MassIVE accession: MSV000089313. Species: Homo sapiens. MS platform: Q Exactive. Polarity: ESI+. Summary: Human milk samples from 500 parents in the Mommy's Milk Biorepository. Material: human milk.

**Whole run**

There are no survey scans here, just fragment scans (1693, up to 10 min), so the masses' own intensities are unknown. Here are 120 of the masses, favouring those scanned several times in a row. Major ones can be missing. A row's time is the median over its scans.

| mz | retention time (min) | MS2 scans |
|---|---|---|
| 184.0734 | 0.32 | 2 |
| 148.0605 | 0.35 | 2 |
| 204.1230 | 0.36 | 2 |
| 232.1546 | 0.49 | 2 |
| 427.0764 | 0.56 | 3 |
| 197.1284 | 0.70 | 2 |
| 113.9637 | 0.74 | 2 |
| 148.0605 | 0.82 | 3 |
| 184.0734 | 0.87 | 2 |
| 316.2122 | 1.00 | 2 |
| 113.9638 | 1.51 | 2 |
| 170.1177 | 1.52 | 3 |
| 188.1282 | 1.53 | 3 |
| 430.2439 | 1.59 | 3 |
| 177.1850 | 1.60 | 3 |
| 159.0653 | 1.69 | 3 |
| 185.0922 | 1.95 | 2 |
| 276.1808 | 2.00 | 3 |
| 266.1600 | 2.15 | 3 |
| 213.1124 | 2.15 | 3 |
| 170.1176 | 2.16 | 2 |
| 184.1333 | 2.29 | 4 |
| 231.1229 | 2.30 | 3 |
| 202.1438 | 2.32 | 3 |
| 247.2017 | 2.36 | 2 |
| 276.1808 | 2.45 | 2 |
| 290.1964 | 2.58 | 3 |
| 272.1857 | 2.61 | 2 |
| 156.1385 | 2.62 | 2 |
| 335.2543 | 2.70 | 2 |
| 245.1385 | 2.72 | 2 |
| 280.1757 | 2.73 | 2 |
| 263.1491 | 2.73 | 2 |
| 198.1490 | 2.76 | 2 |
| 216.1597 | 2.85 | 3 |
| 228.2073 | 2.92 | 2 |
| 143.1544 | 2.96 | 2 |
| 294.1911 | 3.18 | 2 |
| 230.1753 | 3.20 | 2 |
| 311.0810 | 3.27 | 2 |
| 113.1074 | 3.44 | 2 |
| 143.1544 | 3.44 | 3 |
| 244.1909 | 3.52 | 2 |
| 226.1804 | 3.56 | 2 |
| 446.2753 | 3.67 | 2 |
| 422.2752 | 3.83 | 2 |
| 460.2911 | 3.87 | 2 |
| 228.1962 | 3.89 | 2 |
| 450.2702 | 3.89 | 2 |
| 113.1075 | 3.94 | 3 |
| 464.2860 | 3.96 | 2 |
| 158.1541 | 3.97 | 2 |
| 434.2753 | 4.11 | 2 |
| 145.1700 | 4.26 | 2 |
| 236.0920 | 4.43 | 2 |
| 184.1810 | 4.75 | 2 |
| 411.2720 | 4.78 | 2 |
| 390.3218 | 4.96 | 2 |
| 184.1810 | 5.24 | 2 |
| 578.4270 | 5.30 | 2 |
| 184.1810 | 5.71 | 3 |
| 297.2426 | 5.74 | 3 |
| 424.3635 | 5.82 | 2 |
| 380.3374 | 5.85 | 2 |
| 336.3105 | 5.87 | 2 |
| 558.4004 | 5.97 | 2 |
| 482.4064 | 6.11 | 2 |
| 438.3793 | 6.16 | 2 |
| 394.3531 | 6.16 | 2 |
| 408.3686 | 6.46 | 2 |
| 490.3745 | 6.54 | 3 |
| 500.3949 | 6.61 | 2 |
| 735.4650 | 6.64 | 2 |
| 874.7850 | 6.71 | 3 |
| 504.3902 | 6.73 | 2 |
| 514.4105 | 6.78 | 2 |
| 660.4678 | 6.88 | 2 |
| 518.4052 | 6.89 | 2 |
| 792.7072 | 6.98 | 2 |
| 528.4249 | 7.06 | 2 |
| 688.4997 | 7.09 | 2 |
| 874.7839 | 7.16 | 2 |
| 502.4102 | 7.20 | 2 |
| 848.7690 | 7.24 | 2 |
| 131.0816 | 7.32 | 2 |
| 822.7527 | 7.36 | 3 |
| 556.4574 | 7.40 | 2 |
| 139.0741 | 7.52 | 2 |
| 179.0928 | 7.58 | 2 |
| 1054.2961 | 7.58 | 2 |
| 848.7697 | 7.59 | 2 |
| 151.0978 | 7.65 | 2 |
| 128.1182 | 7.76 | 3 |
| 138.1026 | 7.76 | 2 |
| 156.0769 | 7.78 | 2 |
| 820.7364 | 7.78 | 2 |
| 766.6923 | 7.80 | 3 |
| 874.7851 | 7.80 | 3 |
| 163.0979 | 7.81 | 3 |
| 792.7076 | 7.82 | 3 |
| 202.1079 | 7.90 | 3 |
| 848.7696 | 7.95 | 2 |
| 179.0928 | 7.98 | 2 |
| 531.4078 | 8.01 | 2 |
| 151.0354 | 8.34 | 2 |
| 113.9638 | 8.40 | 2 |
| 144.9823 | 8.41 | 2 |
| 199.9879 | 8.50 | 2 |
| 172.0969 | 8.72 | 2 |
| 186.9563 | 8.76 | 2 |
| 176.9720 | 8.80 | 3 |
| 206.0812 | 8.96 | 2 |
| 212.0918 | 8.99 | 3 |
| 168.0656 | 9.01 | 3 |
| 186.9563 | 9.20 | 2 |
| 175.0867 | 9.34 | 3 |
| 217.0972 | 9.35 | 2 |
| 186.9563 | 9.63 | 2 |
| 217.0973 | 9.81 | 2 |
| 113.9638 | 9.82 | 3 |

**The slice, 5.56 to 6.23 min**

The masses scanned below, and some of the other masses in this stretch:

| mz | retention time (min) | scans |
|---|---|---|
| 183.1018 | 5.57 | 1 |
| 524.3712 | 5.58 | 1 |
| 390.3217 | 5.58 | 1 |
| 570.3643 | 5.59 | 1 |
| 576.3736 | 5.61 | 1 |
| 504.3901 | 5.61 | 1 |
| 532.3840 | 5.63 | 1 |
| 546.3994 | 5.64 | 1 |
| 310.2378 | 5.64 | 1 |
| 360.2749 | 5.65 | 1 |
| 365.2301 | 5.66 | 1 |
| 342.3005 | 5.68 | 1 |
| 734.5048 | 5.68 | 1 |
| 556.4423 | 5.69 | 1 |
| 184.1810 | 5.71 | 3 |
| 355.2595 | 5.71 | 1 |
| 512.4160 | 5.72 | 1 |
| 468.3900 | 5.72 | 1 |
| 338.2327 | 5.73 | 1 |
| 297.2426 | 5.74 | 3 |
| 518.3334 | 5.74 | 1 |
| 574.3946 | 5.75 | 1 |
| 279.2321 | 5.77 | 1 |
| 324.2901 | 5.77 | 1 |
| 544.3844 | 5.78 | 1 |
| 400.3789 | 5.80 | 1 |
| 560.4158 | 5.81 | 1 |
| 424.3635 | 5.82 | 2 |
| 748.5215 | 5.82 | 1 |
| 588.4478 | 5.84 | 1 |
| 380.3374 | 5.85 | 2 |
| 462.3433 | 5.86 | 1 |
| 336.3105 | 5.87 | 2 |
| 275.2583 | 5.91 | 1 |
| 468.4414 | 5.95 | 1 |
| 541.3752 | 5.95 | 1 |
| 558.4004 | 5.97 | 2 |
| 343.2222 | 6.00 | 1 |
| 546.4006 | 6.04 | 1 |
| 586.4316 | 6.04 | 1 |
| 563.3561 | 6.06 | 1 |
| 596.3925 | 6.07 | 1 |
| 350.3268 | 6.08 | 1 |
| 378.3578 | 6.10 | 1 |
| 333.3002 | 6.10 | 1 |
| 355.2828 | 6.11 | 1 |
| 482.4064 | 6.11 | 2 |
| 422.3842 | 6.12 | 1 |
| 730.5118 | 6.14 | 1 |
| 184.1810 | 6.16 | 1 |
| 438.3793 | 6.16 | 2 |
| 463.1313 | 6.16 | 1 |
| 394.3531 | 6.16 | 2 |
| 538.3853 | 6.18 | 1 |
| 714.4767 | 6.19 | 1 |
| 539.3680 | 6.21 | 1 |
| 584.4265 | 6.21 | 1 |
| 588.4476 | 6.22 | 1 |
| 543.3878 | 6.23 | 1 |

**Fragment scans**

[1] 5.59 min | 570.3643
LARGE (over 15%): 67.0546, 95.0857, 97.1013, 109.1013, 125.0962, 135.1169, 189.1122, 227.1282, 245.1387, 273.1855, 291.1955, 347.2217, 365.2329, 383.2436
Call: C30H52NO9+; most likely C30H48O9 as [M+NH4]+. No structure assigned. Estimated probability 0.99.
Peak formulas, by exact mass:
- 67.0546 C5H7+
- 95.0857 C7H11+
- 97.1013 C7H13+
- 109.1013 C8H13+
- 125.0962 C8H13O+
- 135.1169 C10H15+
- 189.1122 C9H17O4+
- 227.1282 C12H19O4+
- 245.1387 C12H21O5+
- 273.1855 C18H25O2+
- 291.1955 C18H27O3+
- 347.2217 C21H31O4+
- 365.2329 C21H33O5+
- 383.2436 C21H35O6+ (loss of C9H17NO3)

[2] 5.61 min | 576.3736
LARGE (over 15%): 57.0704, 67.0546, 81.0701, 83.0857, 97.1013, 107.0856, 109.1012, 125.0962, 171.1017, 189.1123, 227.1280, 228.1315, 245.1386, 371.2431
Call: Best ion formula, uncertain: C29H54NO10+.
Peak formulas, by exact mass:
- 57.0704 C4H9+
- 67.0546 C5H7+
- 81.0701 C6H9+
- 83.0857 C6H11+
- 97.1013 C7H13+
- 107.0856 C8H11+
- 109.1012 C8H13+
- 125.0962 C8H13O+
- 171.1017 C9H15O3+
- 189.1123 C9H17O4+
- 227.1280 C12H19O4+
- 245.1386 C12H21O5+
- 371.2431 C20H35O6+

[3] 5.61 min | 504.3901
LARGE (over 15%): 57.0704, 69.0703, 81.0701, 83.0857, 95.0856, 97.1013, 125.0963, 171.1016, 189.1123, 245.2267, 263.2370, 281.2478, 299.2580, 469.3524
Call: Tentatively 9-(8-carboxyoctanoyloxy)-10-hydroxyoctadecanoic acid, CCCCCCCCC(O)C(CCCCCCCC(=O)O)OC(=O)CCCCCCCC(=O)O or a related isomer (C27H50O7, [M+NH4]+). Estimated probability 0.50. Class: Fatty Acyls.
Peak formulas, by exact mass:
- 57.0704 C4H9+
- 69.0703 C5H9+
- 81.0701 C6H9+
- 83.0857 C6H11+
- 95.0856 C7H11+
- 97.1013 C7H13+
- 125.0963 C8H13O+
- 171.1016 C9H15O3+
- 189.1123 C9H17O4+
- 245.2267 C18H29+
- 263.2370 C18H31O+
- 281.2478 C18H33O2+
- 299.2580 C18H35O3+
- 469.3524 C27H49O6+ (loss of H2O + NH3)
Possible structures for C27H50O7 [M+NH4]+ (probability):
- 9-(8-carboxyoctanoyloxy)-10-hydroxyoctadecanoic acid, CCCCCCCCC(O)C(CCCCCCCC(=O)O)OC(=O)CCCCCCCC(=O)O 32%
- other 68%

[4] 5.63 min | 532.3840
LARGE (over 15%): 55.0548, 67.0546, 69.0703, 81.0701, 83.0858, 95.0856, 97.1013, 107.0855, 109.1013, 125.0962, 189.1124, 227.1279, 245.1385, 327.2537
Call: Best ion formula, uncertain: C28H54NO8+.
Peak formulas, by exact mass:
- 55.0548 C4H7+
- 67.0546 C5H7+
- 69.0703 C5H9+
- 81.0701 C6H9+
- 83.0858 C6H11+
- 95.0856 C7H11+
- 97.1013 C7H13+
- 107.0855 C8H11+
- 109.1013 C8H13+
- 125.0962 C8H13O+
- 189.1124 C9H17O4+
- 227.1279 C12H19O4+
- 245.1385 C12H21O5+
- 327.2537 C19H35O4+

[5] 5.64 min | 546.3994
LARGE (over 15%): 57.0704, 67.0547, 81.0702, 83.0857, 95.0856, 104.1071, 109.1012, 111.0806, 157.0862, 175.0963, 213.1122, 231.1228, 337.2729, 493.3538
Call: Ion formula C29H56NO8+; adduct and structure open. Estimated probability 1.00.
Peak formulas, by exact mass:
- 57.0704 C4H9+
- 67.0547 C5H7+
- 81.0702 C6H9+
- 83.0857 C6H11+
- 95.0856 C7H11+
- 109.1012 C8H13+
- 111.0806 C7H11O+
- 157.0862 C8H13O3+
- 175.0963 C8H15O4+
- 213.1122 C11H17O4+
- 231.1228 C11H19O5+
- 493.3538 C29H49O6+ (loss of 2 H2O + NH3)

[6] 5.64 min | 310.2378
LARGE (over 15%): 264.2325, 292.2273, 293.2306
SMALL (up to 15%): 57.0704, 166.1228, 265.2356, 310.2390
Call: Ion formula C18H32NO3+; adduct and structure open. Estimated probability 1.00.
Peak formulas, by exact mass:
- 57.0704 C4H9+
- 166.1228 C10H16NO+ (loss of C8H16O2)
- 264.2325 C17H30NO+ (loss of CH2O2)
- 292.2273 C18H30NO2+ (loss of H2O)
- 310.2390 C18H32NO3+ precursor

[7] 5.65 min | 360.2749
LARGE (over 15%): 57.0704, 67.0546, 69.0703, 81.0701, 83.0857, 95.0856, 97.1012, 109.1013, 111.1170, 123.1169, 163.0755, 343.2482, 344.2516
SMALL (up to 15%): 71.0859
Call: C19H38NO5+; most likely C19H34O5 as [M+NH4]+. No structure assigned. Estimated probability 0.99.
Peak formulas, by exact mass:
- 57.0704 C4H9+
- 67.0546 C5H7+
- 69.0703 C5H9+
- 71.0859 C5H11+
- 81.0701 C6H9+
- 83.0857 C6H11+
- 95.0856 C7H11+
- 97.1012 C7H13+
- 109.1013 C8H13+
- 111.1170 C8H15+
- 123.1169 C9H15+
- 163.0755 C10H11O2+
- 343.2482 C19H35O5+ (loss of NH3)

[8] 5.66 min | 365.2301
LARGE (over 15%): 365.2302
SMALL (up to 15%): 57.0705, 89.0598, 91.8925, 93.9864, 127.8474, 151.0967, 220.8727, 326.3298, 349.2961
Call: Elutes with scan 7, and the two masses fit one molecule, C19H34O5, as [M+NH4]+ there and [M+Na]+ here. So this ion is probably C19H34NaO5+.

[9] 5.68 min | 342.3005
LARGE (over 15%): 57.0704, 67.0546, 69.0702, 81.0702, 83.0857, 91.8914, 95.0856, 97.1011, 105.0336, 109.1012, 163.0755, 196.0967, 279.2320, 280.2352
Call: C20H40NO3+; most likely C20H36O3 as [M+NH4]+. No structure assigned. Estimated probability 0.96.
Peak formulas, by exact mass:
- 57.0704 C4H9+
- 67.0546 C5H7+
- 69.0702 C5H9+
- 81.0702 C6H9+
- 83.0857 C6H11+
- 95.0856 C7H11+
- 97.1011 C7H13+
- 105.0336 C7H5O+
- 109.1012 C8H13+
- 279.2320 C18H31O2+

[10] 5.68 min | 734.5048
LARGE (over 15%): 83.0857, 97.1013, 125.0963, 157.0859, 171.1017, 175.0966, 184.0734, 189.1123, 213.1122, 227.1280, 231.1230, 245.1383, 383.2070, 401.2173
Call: Fragments with one fitting formula: 171.1017 C9H15O3+, 157.0859 C8H13O3+, 125.0963 C8H13O+, 97.1013 C7H13+, 83.0857 C6H11+. No formula scored well. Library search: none.

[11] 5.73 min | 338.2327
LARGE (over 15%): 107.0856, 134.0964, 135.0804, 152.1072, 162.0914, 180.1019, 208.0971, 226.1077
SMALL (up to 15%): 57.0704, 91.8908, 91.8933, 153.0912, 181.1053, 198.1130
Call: C19H32NO4+; most likely C19H31NO4 as [M+H]+. No structure assigned. Estimated probability 0.88.
Peak formulas, by exact mass:
- 57.0704 C4H9+
- 107.0856 C8H11+
- 134.0964 C9H12N+
- 135.0804 C9H11O+
- 152.1072 C9H14NO+ (loss of C10H18O3)
- 153.0912 C9H13O2+ (loss of C10H19NO2)
- 162.0914 C10H12NO+ (loss of C9H20O3)
- 180.1019 C10H14NO2+ (loss of C9H18O2)
- 198.1130 C10H16NO3+ (loss of C9H16O)
- 208.0971 C11H14NO3+ (loss of C8H18O)
- 226.1077 C11H16NO4+ (loss of C8H16)

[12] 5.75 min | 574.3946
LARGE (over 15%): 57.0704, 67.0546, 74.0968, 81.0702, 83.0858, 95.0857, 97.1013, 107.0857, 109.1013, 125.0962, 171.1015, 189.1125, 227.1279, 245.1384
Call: C30H56NO9+; most likely C30H52O9 as [M+NH4]+. No structure assigned. Estimated probability 0.76.
Peak formulas, by exact mass:
- 57.0704 C4H9+
- 67.0546 C5H7+
- 81.0702 C6H9+
- 83.0858 C6H11+
- 95.0857 C7H11+
- 97.1013 C7H13+
- 107.0857 C8H11+
- 109.1013 C8H13+
- 125.0962 C8H13O+
- 171.1015 C9H15O3+
- 189.1125 C9H17O4+
- 227.1279 C12H19O4+
- 245.1384 C12H21O5+

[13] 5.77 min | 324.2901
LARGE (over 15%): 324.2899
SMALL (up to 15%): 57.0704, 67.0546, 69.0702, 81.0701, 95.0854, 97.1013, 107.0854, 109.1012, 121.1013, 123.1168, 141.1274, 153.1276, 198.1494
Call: Ion formula C20H38NO2+; adduct and structure open. Estimated probability 0.91.
Peak formulas, by exact mass:
- 57.0704 C4H9+
- 67.0546 C5H7+
- 69.0702 C5H9+
- 81.0701 C6H9+
- 95.0854 C7H11+
- 97.1013 C7H13+
- 107.0854 C8H11+
- 109.1012 C8H13+
- 121.1013 C9H13+
- 123.1168 C9H15+
- 141.1274 C9H17O+ (loss of C11H21NO)
- 153.1276 C10H17O+ (loss of C10H21NO)
- 198.1494 C11H20NO2+ (loss of C9H18)
- 324.2899 C20H38NO2+ precursor

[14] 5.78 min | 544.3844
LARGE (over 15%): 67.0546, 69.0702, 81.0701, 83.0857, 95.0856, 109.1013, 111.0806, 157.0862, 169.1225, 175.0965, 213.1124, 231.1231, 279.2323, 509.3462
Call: C29H54NO8+; most likely C29H50O8 as [M+NH4]+. No structure assigned. Estimated probability 0.79.
Peak formulas, by exact mass:
- 67.0546 C5H7+
- 69.0702 C5H9+
- 81.0701 C6H9+
- 83.0857 C6H11+
- 95.0856 C7H11+
- 109.1013 C8H13+
- 111.0806 C7H11O+
- 157.0862 C8H13O3+
- 169.1225 C10H17O2+
- 175.0965 C8H15O4+
- 213.1124 C11H17O4+
- 231.1231 C11H19O5+
- 279.2323 C18H31O2+

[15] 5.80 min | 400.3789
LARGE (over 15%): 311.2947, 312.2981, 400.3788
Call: Ion formula C24H50NO3+; adduct and structure open. Estimated probability 0.98.
Peak formulas, by exact mass:
- 311.2947 C20H39O2+ (loss of C4H11NO)
- 400.3788 C24H50NO3+ precursor
Possible structures for C24H50NO3 [M]+ (probability):
- 2-hydroxyethyl-dimethyl-(2-octadecanoyloxyethyl)azanium, CCCCCCCCCCCCCCCCCC(=O)OCC[N+](C)(C)CCO 42%
- other 58%

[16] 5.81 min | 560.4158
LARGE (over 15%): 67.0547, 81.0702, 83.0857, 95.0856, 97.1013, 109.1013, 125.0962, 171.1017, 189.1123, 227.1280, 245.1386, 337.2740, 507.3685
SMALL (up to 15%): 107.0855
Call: Best ion formula, uncertain: C30H58NO8+.
Peak formulas, by exact mass:
- 67.0547 C5H7+
- 81.0702 C6H9+
- 83.0857 C6H11+
- 95.0856 C7H11+
- 97.1013 C7H13+
- 107.0855 C8H11+
- 109.1013 C8H13+
- 125.0962 C8H13O+
- 171.1017 C9H15O3+
- 189.1123 C9H17O4+
- 227.1280 C12H19O4+
- 245.1386 C12H21O5+
- 337.2740 C21H37O3+
- 507.3685 C30H51O6+ (loss of 2 H2O + NH3)

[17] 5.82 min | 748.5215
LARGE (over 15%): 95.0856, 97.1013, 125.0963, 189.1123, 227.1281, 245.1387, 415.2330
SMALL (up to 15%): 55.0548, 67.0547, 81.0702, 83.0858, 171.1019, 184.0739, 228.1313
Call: Formula candidates: C39H74NO12+, score 0.64. If C39H74NO12+: fragment formulas: 415.2330 C21H35O8+, 245.1387 C12H21O5+, 227.1281 C12H19O4+, 189.1123 C9H17O4+, 171.1019 C9H15O3+, 125.0963 C8H13O+, 97.1013 C7H13+, 95.0856 C7H11+, 83.0858 C6H11+, 81.0702 C6H9+, 67.0547 C5H7+, 55.0548 C4H7+. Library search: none.

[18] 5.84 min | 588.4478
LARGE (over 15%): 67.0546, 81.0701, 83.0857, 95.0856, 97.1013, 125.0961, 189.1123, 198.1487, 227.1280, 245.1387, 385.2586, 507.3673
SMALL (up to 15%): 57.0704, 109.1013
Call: Best ion formula, uncertain: C32H62NO8+. Estimated probability 0.51.
Peak formulas, by exact mass:
- 57.0704 C4H9+
- 67.0546 C5H7+
- 81.0701 C6H9+
- 83.0857 C6H11+
- 95.0856 C7H11+
- 97.1013 C7H13+
- 109.1013 C8H13+
- 125.0961 C8H13O+
- 189.1123 C9H17O4+
- 198.1487 C11H20NO2+
- 227.1280 C12H19O4+
- 245.1387 C12H21O5+
- 385.2586 C21H37O6+
- 507.3673 C30H51O6+

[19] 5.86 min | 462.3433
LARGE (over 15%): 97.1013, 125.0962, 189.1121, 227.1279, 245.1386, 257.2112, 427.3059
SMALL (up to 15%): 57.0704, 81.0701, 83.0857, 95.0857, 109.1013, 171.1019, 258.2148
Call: Best ion formula, uncertain: C24H48NO7+.
Peak formulas, by exact mass:
- 57.0704 C4H9+
- 81.0701 C6H9+
- 83.0857 C6H11+
- 95.0857 C7H11+
- 97.1013 C7H13+
- 109.1013 C8H13+
- 125.0962 C8H13O+
- 171.1019 C9H15O3+
- 189.1121 C9H17O4+
- 227.1279 C12H19O4+
- 245.1386 C12H21O5+
- 257.2112 C15H29O3+
- 427.3059 C24H43O6+ (loss of H2O + NH3)

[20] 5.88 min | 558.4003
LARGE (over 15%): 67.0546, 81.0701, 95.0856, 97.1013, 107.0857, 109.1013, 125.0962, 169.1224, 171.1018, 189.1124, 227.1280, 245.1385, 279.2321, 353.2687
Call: C30H56NO8+; most likely C30H52O8 as [M+NH4]+. No structure assigned. Estimated probability 0.73.
Peak formulas, by exact mass:
- 67.0546 C5H7+
- 81.0701 C6H9+
- 95.0856 C7H11+
- 97.1013 C7H13+
- 107.0857 C8H11+
- 109.1013 C8H13+
- 125.0962 C8H13O+
- 169.1224 C10H17O2+
- 171.1018 C9H15O3+
- 189.1124 C9H17O4+
- 227.1280 C12H19O4+
- 245.1385 C12H21O5+
- 279.2321 C18H31O2+
- 353.2687 C21H37O4+

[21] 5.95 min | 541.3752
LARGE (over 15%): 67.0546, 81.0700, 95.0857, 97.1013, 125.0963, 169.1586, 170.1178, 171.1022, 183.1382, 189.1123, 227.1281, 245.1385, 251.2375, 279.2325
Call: Appears at about the same time as scan 20, and together they fit one molecule, C30H52O8, as [M+NH4]+ there and [M+H]+ here. So this ion is probably C30H53O8+.
Peak formulas, by exact mass:
- 67.0546 C5H7+
- 81.0700 C6H9+
- 95.0857 C7H11+
- 97.1013 C7H13+
- 125.0963 C8H13O+
- 169.1586 C11H21O+
- 171.1022 C9H15O3+
- 183.1382 C11H19O2+
- 189.1123 C9H17O4+
- 227.1281 C12H19O4+
- 245.1385 C12H21O5+
- 251.2375 C17H31O+
- 279.2325 C18H31O2+

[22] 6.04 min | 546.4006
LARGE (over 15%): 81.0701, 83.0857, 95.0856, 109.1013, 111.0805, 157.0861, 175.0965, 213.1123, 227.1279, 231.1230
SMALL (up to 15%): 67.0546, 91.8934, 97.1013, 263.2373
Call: Best ion formula, uncertain: C29H56NO8+.
Peak formulas, by exact mass:
- 67.0546 C5H7+
- 81.0701 C6H9+
- 83.0857 C6H11+
- 95.0856 C7H11+
- 97.1013 C7H13+
- 109.1013 C8H13+
- 111.0805 C7H11O+
- 157.0861 C8H13O3+
- 175.0965 C8H15O4+
- 213.1123 C11H17O4+
- 227.1279 C12H19O4+
- 231.1230 C11H19O5+
- 263.2373 C18H31O+

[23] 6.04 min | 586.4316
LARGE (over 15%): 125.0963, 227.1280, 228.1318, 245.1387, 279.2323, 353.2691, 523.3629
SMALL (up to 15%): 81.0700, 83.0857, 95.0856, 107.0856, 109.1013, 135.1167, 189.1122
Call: Best ion formula, uncertain: C32H60NO8+. Estimated probability 0.59.
Peak formulas, by exact mass:
- 81.0700 C6H9+
- 83.0857 C6H11+
- 95.0856 C7H11+
- 107.0856 C8H11+
- 109.1013 C8H13+
- 125.0963 C8H13O+
- 135.1167 C10H15+
- 189.1122 C9H17O4+
- 227.1280 C12H19O4+
- 245.1387 C12H21O5+
- 279.2323 C18H31O2+
- 353.2691 C21H37O4+
- 523.3629 C30H51O7+

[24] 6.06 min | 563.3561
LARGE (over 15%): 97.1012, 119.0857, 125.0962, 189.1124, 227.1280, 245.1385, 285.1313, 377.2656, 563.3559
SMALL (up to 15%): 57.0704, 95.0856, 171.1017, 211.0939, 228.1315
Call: Best ion formula, uncertain: C30H52NaO8+.
Peak formulas, by exact mass:
- 57.0704 C4H9+
- 95.0856 C7H11+
- 97.1012 C7H13+
- 119.0857 C9H11+
- 125.0962 C8H13O+
- 171.1017 C9H15O3+
- 189.1124 C9H17O4+
- 211.0939 C9H16NaO4+
- 227.1280 C12H19O4+
- 245.1385 C12H21O5+
- 285.1313 C12H22NaO6+
- 377.2656 C21H38NaO4+ (loss of C9H14O4)
- 563.3559 C30H52NaO8+ precursor

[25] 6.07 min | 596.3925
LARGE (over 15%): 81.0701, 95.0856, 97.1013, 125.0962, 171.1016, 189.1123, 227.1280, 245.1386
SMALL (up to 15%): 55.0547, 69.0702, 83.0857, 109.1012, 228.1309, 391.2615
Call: Formula candidates: C29H59NO9P+, score 0.58; C34H53F3NO4+, score 0.16. The first would be C29H58NO9P as [M+H]+. If C29H59NO9P+: assigned product ions: 391.2615 C20H40O5P+, 245.1386 C12H21O5+, 227.1280 C12H19O4+, 189.1123 C9H17O4+, 171.1016 C9H15O3+, 125.0962 C8H13O+, 109.1012 C8H13+, 97.1013 C7H13+, 95.0856 C7H11+, 83.0857 C6H11+, 81.0701 C6H9+, 69.0702 C5H9+, 55.0547 C4H7+. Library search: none.

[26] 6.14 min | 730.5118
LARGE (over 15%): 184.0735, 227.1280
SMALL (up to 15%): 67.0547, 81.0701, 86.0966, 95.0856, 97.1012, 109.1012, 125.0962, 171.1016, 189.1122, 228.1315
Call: Fragments with one fitting formula: 171.1016 C9H15O3+, 125.0962 C8H13O+, 109.1012 C8H13+, 97.1012 C7H13+, 95.0856 C7H11+, 86.0966 C5H12N+. No formula scored well. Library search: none.

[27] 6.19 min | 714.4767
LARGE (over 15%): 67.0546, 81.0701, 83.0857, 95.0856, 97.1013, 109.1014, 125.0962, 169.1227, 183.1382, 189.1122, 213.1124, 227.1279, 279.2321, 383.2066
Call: Best ion formula, uncertain: C38H68NO11+. Estimated probability 0.55.
Peak formulas, by exact mass:
- 67.0546 C5H7+
- 81.0701 C6H9+
- 83.0857 C6H11+
- 95.0856 C7H11+
- 97.1013 C7H13+
- 109.1014 C8H13+
- 125.0962 C8H13O+
- 169.1227 C10H17O2+
- 183.1382 C11H19O2+
- 189.1122 C9H17O4+
- 213.1124 C11H17O4+
- 227.1279 C12H19O4+
- 279.2321 C18H31O2+
- 383.2066 C20H31O7+

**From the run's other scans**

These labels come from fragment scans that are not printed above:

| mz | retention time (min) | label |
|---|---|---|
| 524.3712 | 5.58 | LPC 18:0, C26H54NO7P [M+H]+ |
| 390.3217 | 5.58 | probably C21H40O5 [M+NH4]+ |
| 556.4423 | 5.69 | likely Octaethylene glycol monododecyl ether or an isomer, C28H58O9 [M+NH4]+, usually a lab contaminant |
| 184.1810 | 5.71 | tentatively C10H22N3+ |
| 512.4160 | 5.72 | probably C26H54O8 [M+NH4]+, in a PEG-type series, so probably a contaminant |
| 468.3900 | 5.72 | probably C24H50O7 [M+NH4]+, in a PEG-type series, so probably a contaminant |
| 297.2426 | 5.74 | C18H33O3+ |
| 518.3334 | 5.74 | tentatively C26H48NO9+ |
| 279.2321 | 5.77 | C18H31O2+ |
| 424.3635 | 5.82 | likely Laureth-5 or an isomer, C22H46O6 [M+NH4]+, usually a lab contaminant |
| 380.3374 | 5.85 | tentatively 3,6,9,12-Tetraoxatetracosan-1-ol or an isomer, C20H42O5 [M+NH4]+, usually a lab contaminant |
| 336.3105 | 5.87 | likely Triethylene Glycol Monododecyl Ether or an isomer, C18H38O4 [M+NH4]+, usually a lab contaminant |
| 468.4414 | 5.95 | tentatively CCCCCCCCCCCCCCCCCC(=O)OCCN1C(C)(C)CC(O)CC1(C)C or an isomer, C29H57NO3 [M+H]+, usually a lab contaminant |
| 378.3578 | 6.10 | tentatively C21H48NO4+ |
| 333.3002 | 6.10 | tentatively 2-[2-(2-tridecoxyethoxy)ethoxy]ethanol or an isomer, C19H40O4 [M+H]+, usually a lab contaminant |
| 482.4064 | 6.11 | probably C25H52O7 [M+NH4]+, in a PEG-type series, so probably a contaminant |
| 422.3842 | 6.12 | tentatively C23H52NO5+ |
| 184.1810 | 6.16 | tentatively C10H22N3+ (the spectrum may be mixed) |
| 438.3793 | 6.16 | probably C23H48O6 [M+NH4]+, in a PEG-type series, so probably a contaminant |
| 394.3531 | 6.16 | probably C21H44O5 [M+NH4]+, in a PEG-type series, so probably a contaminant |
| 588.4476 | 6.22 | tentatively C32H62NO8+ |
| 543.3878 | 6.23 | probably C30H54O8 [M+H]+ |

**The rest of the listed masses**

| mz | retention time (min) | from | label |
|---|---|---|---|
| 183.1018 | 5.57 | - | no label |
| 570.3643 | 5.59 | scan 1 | probably C30H48O9 [M+NH4]+ |
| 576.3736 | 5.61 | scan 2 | tentatively C29H54NO10+ |
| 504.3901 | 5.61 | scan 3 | tentatively 9-(8-carboxyoctanoyloxy)-10-hydroxyoctadecanoic acid or an isomer, C27H50O7 [M+NH4]+ |
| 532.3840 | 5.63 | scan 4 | tentatively C28H54NO8+ |
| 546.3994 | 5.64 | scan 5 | C29H56NO8+ |
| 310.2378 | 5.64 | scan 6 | C18H32NO3+ |
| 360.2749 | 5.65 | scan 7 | probably C19H34O5 [M+NH4]+ |
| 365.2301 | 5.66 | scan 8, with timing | probably [M+Na]+ of the molecule that gives 360.2749 (C19H34O5) |
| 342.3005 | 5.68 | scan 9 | probably C20H36O3 [M+NH4]+ |
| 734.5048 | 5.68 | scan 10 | no label |
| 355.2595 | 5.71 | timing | probably [M+NH4]+ of the molecule that gives 338.2327 (C19H31NO4) |
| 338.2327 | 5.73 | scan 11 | probably C19H31NO4 [M+H]+ |
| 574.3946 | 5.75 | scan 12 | probably C30H52O9 [M+NH4]+ |
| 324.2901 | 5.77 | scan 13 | C20H38NO2+ |
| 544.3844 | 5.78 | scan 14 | probably C29H50O8 [M+NH4]+ |
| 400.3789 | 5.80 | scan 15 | C24H50NO3+ |
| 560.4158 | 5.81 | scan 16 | tentatively C30H58NO8+ |
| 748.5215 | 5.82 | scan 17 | no label |
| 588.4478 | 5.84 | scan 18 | tentatively C32H62NO8+ |
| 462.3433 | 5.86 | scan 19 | tentatively C24H48NO7+ |
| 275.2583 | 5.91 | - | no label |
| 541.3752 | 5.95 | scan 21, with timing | probably [M+H]+ of the molecule that gives 558.4004 (C30H52O8) |
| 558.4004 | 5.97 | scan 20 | probably C30H52O8 [M+NH4]+ |
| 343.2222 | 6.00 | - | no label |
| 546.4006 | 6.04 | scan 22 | tentatively C29H56NO8+ |
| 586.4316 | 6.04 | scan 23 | tentatively C32H60NO8+ |
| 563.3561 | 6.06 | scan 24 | tentatively C30H52NaO8+ |
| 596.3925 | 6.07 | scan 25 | no label |
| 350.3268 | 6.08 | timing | probably [M+NH4]+ of the molecule that gives 333.3002 (tentatively 2-[2-(2-tridecoxyethoxy)ethoxy]ethanol or an isomer), usually a lab contaminant |
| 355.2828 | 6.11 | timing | probably [M+Na]+ of the molecule that gives 333.3002 (tentatively 2-[2-(2-tridecoxyethoxy)ethoxy]ethanol or an isomer), usually a lab contaminant |
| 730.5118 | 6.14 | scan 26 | no label |
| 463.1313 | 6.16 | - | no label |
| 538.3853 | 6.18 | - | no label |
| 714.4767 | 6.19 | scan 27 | tentatively C38H68NO11+ |
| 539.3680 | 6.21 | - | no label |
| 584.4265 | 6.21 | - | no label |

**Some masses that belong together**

- At 5.65 min, 2 masses probably come from one molecule, C19H34O5: 360.2749 [M+NH4]+ and 365.2301 [M+Na]+.
- At 5.73 min, 2 masses probably come from one molecule, C19H31NO4: 338.2327 [M+H]+ and 355.2595 [M+NH4]+.
- At 5.97 min, 2 masses probably come from one molecule, C30H52O8: 558.4004 [M+NH4]+ and 541.3752 [M+H]+.
- At 6.10 min, 3 masses probably come from one molecule, tentatively 2-[2-(2-tridecoxyethoxy)ethoxy]ethanol or an isomer (C19H40O4), usually a lab contaminant: 333.3002 [M+H]+, 355.2828 [M+Na]+ and 350.3268 [M+NH4]+.